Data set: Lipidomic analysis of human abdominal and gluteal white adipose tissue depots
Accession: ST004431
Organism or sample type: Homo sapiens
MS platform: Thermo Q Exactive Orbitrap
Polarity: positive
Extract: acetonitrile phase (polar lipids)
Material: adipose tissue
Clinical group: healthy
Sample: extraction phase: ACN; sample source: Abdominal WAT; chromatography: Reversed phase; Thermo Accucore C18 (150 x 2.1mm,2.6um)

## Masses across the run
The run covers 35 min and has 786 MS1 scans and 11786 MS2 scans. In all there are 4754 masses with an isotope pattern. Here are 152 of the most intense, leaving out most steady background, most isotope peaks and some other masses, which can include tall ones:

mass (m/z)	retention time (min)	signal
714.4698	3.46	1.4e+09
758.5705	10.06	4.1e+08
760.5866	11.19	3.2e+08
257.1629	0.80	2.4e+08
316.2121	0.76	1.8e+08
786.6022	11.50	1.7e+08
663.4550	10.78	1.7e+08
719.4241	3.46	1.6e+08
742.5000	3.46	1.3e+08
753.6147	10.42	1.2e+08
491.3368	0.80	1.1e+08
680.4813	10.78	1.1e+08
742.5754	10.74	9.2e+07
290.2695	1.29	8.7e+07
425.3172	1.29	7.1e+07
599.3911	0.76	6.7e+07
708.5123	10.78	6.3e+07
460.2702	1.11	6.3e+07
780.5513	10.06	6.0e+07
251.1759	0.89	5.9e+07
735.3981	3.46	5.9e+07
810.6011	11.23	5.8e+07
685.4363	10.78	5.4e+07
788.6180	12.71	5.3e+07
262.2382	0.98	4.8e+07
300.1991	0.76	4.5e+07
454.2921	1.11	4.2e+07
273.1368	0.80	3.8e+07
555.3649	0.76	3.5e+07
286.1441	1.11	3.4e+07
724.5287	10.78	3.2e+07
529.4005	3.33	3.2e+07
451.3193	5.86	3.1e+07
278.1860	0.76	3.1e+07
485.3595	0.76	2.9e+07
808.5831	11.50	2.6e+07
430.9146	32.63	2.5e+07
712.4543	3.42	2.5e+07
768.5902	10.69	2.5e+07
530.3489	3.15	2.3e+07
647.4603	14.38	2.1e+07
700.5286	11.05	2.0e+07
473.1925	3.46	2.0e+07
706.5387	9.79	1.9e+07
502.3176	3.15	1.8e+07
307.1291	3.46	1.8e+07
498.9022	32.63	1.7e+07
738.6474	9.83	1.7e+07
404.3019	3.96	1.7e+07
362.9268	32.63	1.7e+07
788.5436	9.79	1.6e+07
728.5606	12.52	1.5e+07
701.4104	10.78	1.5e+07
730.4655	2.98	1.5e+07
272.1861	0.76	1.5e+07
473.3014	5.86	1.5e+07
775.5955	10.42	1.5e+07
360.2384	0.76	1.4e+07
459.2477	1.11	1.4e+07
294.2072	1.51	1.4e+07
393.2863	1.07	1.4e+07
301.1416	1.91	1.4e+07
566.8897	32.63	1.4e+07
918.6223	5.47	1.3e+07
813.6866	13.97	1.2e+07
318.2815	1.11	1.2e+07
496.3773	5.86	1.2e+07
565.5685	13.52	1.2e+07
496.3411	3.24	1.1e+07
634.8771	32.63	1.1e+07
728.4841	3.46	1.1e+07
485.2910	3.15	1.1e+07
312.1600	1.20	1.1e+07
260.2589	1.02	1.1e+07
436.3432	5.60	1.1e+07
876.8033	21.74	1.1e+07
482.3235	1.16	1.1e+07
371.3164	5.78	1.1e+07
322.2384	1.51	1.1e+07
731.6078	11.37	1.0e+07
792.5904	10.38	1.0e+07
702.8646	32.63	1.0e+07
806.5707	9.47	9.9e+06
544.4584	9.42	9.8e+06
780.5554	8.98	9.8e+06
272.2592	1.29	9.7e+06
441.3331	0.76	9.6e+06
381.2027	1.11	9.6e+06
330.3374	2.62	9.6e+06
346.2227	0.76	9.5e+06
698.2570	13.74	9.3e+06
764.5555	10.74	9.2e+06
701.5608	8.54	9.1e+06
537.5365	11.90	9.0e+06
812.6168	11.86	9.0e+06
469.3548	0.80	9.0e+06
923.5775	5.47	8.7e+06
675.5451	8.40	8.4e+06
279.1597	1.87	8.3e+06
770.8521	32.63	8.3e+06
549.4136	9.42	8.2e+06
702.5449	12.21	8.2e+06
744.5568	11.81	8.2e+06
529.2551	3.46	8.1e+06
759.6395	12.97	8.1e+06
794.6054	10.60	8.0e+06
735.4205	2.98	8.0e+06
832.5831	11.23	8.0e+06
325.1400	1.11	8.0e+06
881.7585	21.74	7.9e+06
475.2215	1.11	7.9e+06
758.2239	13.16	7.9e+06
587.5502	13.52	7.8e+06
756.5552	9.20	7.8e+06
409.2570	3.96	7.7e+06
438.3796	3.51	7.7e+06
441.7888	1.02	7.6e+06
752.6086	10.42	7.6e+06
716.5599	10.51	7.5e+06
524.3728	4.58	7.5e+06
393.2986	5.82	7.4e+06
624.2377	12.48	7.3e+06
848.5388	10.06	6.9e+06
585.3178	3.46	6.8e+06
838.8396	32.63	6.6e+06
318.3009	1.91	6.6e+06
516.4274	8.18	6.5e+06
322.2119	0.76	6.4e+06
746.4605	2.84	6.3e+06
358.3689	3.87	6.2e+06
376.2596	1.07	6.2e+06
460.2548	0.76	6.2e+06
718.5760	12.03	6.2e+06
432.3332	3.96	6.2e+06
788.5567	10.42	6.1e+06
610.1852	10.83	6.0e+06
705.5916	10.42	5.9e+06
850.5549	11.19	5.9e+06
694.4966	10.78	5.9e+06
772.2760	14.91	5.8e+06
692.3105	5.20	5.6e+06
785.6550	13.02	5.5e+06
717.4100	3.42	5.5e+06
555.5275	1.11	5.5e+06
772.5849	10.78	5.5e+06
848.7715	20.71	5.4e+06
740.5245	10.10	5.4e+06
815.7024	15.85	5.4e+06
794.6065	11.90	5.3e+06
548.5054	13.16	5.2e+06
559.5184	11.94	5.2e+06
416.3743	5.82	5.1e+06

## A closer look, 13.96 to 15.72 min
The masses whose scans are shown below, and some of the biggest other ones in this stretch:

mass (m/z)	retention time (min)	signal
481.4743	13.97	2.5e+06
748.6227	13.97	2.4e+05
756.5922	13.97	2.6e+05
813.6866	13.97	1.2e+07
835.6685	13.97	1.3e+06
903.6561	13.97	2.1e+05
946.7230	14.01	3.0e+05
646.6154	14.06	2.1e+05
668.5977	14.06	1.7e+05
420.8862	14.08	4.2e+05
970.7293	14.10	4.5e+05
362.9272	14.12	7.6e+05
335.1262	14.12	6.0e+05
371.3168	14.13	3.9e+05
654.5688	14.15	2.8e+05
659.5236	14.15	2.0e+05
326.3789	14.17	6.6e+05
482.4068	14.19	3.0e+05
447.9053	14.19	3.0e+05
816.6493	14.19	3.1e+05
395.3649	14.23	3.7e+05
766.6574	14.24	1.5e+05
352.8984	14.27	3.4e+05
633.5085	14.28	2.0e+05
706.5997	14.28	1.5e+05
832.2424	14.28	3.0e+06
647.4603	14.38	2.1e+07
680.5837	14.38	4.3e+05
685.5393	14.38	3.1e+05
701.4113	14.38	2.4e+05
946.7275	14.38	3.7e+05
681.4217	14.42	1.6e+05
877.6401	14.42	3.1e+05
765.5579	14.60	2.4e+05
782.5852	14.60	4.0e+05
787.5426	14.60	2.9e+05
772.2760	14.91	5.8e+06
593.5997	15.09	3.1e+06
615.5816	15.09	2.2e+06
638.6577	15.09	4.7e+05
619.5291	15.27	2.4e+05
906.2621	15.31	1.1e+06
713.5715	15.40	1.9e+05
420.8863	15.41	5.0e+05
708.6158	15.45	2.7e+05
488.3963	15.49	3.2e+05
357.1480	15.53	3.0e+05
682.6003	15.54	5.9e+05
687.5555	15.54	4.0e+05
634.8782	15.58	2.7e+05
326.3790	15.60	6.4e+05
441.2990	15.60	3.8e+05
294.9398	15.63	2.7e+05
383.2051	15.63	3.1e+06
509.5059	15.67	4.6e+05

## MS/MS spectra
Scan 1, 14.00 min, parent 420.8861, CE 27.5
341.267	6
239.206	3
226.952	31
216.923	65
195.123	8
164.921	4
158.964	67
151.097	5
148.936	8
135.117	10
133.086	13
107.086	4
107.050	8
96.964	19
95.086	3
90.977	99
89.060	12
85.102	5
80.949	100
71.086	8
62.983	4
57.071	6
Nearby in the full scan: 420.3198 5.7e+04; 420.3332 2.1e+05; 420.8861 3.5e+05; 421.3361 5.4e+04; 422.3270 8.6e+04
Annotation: Reads as inorganic or metal-containing ion.

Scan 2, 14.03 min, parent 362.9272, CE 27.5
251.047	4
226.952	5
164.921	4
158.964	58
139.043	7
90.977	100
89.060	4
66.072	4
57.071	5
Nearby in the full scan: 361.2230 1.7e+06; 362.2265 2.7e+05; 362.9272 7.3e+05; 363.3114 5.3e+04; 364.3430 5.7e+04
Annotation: Reads as salt cluster ion.

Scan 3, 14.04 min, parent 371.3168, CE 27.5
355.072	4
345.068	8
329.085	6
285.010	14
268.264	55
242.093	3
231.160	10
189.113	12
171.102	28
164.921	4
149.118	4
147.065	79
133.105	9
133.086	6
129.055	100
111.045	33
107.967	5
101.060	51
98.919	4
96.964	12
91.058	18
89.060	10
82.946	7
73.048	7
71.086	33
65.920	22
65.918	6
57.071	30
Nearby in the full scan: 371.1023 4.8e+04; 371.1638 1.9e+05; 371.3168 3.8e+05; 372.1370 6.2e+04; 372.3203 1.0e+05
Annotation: [M+H]+ of C22H42O4; best candidate, uncertain: Di(2-ethylhexyl) adipate, CCCCC(CC)COC(=O)CCCCC(=O)OCC(CC)CCCC. Likely class: Fatty Acyls.
Possible structures for C22H42O4 [M+H]+ (probability):
- Di(2-ethylhexyl) adipate, CCCCC(CC)COC(=O)CCCCC(=O)OCC(CC)CCCC (0.67)
- Dioctyl adipate, CCCCCCCCOC(=O)CCCCC(=O)OCCCCCCCC (0.08)
- other (0.25)
Fragment ions:
- 57.071 C4H9+
- 71.086 C5H11+
- 101.060 C5H9O2+
- 111.045 C6H7O2+
- 129.055 C6H9O3+
- 147.065 C6H11O4+
- 171.102 C9H15O3+
- 189.113 C9H17O4+
- 231.160 C12H23O4+

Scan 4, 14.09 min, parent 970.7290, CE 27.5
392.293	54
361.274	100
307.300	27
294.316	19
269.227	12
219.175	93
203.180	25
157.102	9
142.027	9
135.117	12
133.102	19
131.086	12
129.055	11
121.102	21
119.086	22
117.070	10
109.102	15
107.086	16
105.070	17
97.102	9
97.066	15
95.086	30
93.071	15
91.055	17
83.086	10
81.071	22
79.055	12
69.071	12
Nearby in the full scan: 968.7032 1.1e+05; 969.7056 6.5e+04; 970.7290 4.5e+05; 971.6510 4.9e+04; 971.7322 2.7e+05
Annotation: Small ions: 157.102 C12H13+, 135.117 C10H15+, 133.102 C10H13+, 131.086 C10H11+, 129.055 C6H9O3+, 121.102 C9H13+, 119.086 C9H11+, 117.070 C9H9+, 109.102 C8H13+, 107.086 C8H11+, 105.070 C8H9+, 97.102 C7H13+, 97.066 C6H9O+, 95.086 C7H11+, 93.071 C7H9+, 91.055 C7H7+, 83.086 C6H11+.

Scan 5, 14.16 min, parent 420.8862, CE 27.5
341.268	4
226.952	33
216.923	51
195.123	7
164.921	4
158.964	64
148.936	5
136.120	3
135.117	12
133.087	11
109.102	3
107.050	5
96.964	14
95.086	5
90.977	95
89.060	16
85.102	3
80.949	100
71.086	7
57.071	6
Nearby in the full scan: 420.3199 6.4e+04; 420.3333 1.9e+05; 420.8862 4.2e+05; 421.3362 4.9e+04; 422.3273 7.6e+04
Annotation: Reads as inorganic or metal-containing ion.

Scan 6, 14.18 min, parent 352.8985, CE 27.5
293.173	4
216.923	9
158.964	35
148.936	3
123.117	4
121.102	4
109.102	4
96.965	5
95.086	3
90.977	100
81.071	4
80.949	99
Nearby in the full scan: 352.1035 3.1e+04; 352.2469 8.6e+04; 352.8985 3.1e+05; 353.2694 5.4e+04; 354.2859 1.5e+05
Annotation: Reads as inorganic or metal-containing ion.

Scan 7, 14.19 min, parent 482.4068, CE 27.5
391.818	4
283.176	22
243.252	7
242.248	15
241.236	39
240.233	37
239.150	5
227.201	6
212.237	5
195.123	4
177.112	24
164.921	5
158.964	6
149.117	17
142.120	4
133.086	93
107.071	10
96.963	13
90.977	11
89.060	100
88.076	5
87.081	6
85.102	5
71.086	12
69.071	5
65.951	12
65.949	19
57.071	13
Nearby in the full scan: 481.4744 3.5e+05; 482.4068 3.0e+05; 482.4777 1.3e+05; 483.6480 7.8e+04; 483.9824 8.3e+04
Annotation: Ion formula probably C25H56NO7+.
Fragment ions:
- 57.071 C4H9+
- 69.071 C5H9+
- 71.086 C5H11+
- 85.102 C6H13+
- 87.081 C5H11O+
- 107.071 C4H11O3+
- 149.117 C7H17O3+
- 195.123 C8H19O5+
- 212.237 C14H30N+
- 227.201 C14H27O2+
- 239.150 C10H23O6+
- 240.233 C15H30NO+
- 242.248 C15H32NO+
- 283.176 C12H27O7+

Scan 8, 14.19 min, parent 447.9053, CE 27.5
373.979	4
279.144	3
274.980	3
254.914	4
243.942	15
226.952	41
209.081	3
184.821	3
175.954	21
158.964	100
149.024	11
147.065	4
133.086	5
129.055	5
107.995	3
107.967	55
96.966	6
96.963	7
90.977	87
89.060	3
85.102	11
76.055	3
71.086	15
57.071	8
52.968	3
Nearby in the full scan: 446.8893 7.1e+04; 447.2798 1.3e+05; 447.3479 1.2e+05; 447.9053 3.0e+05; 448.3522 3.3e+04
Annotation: Reads as inorganic or metal-containing ion.

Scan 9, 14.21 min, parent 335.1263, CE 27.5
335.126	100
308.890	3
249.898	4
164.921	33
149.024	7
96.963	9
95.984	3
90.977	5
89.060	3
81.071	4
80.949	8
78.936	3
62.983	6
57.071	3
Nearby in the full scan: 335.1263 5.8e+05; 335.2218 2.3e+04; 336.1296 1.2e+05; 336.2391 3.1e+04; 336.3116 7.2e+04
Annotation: Ion formula C19H20NaO4+; adduct and structure open. This ion alone may not settle the call.

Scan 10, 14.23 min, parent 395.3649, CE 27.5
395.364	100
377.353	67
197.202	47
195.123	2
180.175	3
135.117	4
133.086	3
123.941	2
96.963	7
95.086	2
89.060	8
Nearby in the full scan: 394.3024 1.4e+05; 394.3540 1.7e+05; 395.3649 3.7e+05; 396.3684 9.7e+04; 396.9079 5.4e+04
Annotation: Ion formula probably C24H47N2O2+.
Possible structures for C24H46N2O2 [M+H]+ (probability):
- 1,14-diazacyclohexacosane-2,15-dione, O=C1CCCCCCCCCCCNC(=O)CCCCCCCCCCCN1 (0.35)
- other (0.65)
Fragment ions:
- 135.117 C10H15+
- 180.175 C12H22N+
- 197.202 C12H25N2+
- 377.353 C24H45N2O+ (H2O lost)
- 395.364 C24H47N2O2+ (precursor)

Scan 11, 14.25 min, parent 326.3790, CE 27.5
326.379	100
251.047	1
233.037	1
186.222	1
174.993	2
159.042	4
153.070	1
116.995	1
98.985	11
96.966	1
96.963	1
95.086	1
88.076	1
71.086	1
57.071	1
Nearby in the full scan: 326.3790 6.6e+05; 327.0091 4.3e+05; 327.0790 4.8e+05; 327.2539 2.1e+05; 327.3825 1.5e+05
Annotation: Ion formula probably C22H48N+.

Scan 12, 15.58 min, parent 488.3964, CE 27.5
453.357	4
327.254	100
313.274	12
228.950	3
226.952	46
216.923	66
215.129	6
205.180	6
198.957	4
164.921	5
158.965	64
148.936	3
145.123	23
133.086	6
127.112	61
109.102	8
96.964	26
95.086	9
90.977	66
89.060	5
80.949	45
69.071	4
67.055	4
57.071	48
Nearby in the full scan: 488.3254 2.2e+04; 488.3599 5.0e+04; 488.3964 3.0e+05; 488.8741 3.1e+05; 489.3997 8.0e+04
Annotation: Ion formula probably C27H54NO6+. The spectrum may be mixed.

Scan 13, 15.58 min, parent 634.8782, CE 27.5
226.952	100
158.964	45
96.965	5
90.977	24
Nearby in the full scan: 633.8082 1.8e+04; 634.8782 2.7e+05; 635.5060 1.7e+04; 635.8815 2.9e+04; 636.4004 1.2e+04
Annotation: Reads as salt cluster ion.

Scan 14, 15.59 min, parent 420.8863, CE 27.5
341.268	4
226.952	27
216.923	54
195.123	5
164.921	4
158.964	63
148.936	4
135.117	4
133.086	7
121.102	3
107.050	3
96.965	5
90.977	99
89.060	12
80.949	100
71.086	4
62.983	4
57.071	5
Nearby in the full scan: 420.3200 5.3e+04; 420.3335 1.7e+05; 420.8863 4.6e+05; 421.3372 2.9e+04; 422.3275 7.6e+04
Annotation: Reads as inorganic or metal-containing ion.

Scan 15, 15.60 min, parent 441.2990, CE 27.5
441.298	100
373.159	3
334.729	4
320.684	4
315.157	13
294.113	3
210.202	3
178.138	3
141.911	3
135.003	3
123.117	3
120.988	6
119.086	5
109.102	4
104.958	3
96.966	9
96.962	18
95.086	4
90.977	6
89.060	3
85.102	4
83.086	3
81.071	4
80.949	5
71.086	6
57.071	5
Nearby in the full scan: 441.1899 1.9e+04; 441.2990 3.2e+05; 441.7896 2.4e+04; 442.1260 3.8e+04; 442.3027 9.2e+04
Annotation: Ion formula C26H42NaO4+; adduct and structure open. This ion alone may not settle the call.

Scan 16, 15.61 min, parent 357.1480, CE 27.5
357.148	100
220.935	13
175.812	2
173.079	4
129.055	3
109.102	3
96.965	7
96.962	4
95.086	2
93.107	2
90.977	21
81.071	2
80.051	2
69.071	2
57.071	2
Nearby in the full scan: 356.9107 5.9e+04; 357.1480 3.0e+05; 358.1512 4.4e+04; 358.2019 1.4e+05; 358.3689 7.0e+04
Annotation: Small ions: 129.055 C6H9O3+, 109.102 C8H13+, 95.086 C7H11+, 81.071 C6H9+.

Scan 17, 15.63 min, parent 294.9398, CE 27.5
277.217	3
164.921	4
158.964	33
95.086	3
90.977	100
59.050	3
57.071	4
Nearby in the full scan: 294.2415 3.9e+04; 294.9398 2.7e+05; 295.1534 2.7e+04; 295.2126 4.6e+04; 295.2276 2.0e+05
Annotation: Reads as salt cluster ion. This scan alone may not settle the call. The spectrum may be mixed.

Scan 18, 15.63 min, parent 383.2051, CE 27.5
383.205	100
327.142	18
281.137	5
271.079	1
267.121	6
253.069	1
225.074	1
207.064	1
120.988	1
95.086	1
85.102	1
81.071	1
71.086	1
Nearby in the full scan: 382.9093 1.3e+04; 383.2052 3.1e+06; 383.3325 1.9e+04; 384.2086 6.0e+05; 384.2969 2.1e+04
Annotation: [M+Na]+ of C18H32O7, probably Tributyl citrate, CCCCOC(=O)CC(O)(CC(=O)OCCCC)C(=O)OCCCC. Likely class: Carboxylic acids and derivatives.
Possible structures for C18H32O7 [M+Na]+ (probability):
- Tributyl citrate, CCCCOC(=O)CC(O)(CC(=O)OCCCC)C(=O)OCCCC (0.89)
- tris(2-methylpropyl) 2-hydroxypropane-1,2,3-tricarboxylate, CC(C)COC(=O)CC(O)(CC(=O)OCC(C)C)C(=O)OCC(C)C (0.06)
- other (0.05)
Fragment ions:
- 81.071 C6H9+
- 95.086 C7H11+
- 207.064 C9H12NaO4+
- 253.069 C10H14NaO6+
- 267.121 C12H20NaO5+
- 271.079 C10H16NaO7+
- 281.137 C13H22NaO5+
- 327.142 C14H24NaO7+ (C4H8 lost)
- 383.205 C18H32NaO7+ (precursor)

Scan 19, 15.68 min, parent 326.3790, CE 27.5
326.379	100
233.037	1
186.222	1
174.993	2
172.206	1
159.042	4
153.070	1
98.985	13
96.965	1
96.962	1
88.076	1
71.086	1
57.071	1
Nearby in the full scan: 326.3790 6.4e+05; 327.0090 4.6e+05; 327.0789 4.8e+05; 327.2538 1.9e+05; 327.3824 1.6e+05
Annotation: Ion formula probably C22H48N+.

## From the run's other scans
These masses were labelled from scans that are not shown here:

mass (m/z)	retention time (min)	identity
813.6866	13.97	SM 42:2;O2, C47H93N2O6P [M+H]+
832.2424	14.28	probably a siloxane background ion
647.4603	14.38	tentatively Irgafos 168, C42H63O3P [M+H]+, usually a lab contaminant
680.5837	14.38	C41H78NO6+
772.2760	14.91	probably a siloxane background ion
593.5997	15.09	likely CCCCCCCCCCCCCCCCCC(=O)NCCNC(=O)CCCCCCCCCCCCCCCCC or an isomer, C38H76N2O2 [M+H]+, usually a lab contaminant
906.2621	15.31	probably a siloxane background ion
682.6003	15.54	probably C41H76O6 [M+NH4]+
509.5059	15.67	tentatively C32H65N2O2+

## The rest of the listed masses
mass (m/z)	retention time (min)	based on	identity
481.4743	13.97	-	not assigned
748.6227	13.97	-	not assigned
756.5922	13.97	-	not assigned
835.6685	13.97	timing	probably [M+Na]+ of the molecule that gives 813.6866 (SM 42:2;O2)
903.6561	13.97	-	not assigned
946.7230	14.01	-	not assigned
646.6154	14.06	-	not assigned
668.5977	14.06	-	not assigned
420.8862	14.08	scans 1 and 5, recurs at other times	probably an inorganic or metal-containing ion (perhaps background, or a peak's tail)
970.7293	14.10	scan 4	not assigned
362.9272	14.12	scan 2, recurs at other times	probably a salt cluster ion (perhaps background, or a peak's tail)
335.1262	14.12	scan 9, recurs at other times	probably C19H20NaO4+ (perhaps background, or a peak's tail)
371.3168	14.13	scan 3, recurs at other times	tentatively Di(2-ethylhexyl) adipate, C22H42O4 [M+H]+, usually a lab contaminant (perhaps background, or a peak's tail)
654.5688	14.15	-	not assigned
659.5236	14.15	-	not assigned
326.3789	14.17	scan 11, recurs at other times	tentatively C22H48N+ (perhaps background, or a peak's tail)
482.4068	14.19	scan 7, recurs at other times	tentatively C25H56NO7+ (perhaps background, or a peak's tail)
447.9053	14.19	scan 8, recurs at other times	probably an inorganic or metal-containing ion (perhaps background, or a peak's tail)
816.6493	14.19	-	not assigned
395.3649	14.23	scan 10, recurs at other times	tentatively C24H47N2O2+ (perhaps background, or a peak's tail)
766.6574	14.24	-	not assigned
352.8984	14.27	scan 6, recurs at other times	probably an inorganic or metal-containing ion (perhaps background, or a peak's tail)
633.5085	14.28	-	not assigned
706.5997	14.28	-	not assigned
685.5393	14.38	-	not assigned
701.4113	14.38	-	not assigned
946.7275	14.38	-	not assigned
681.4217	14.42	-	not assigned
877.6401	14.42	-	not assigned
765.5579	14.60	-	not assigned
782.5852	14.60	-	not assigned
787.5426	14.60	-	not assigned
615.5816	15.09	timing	probably [M+Na]+ of the molecule that gives 593.5997 (C38H76N2O2), usually a lab contaminant
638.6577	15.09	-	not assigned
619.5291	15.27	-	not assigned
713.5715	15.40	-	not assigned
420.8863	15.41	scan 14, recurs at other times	probably an inorganic or metal-containing ion (perhaps background, or a peak's tail)
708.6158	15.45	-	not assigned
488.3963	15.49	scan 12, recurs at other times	tentatively C27H54NO6+ (the spectrum may be mixed) (perhaps background, or a peak's tail)
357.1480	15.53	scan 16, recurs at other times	not assigned (perhaps background, or a peak's tail)
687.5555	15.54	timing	probably [M+Na]+ of the molecule that gives 682.6003 (C41H76O6)
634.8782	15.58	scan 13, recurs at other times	probably a salt cluster ion (perhaps background, or a peak's tail)
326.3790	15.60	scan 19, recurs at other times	tentatively C22H48N+ (perhaps background, or a peak's tail)
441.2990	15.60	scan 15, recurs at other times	probably C26H42NaO4+ (perhaps background, or a peak's tail)
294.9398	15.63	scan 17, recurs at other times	probably a salt cluster ion (perhaps background, or a peak's tail)
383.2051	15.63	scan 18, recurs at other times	likely Tributyl citrate, C18H32O7 [M+Na]+, usually a lab contaminant (perhaps background, or a peak's tail)

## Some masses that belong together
- At 13.97 min, 2 masses probably come from one molecule, SM 42:2;O2 (C47H93N2O6P): 813.6866 [M+H]+ and 835.6685 [M+Na]+.
- At 15.09 min, 2 masses probably come from one molecule, likely CCCCCCCCCCCCCCCCCC(=O)NCCNC(=O)CCCCCCCCCCCCCCCCC or an isomer (C38H76N2O2), usually a lab contaminant: 593.5997 [M+H]+ and 615.5816 [M+Na]+.
- At 15.54 min, 2 masses probably come from one molecule, C41H76O6: 682.6003 [M+NH4]+ and 687.5555 [M+Na]+.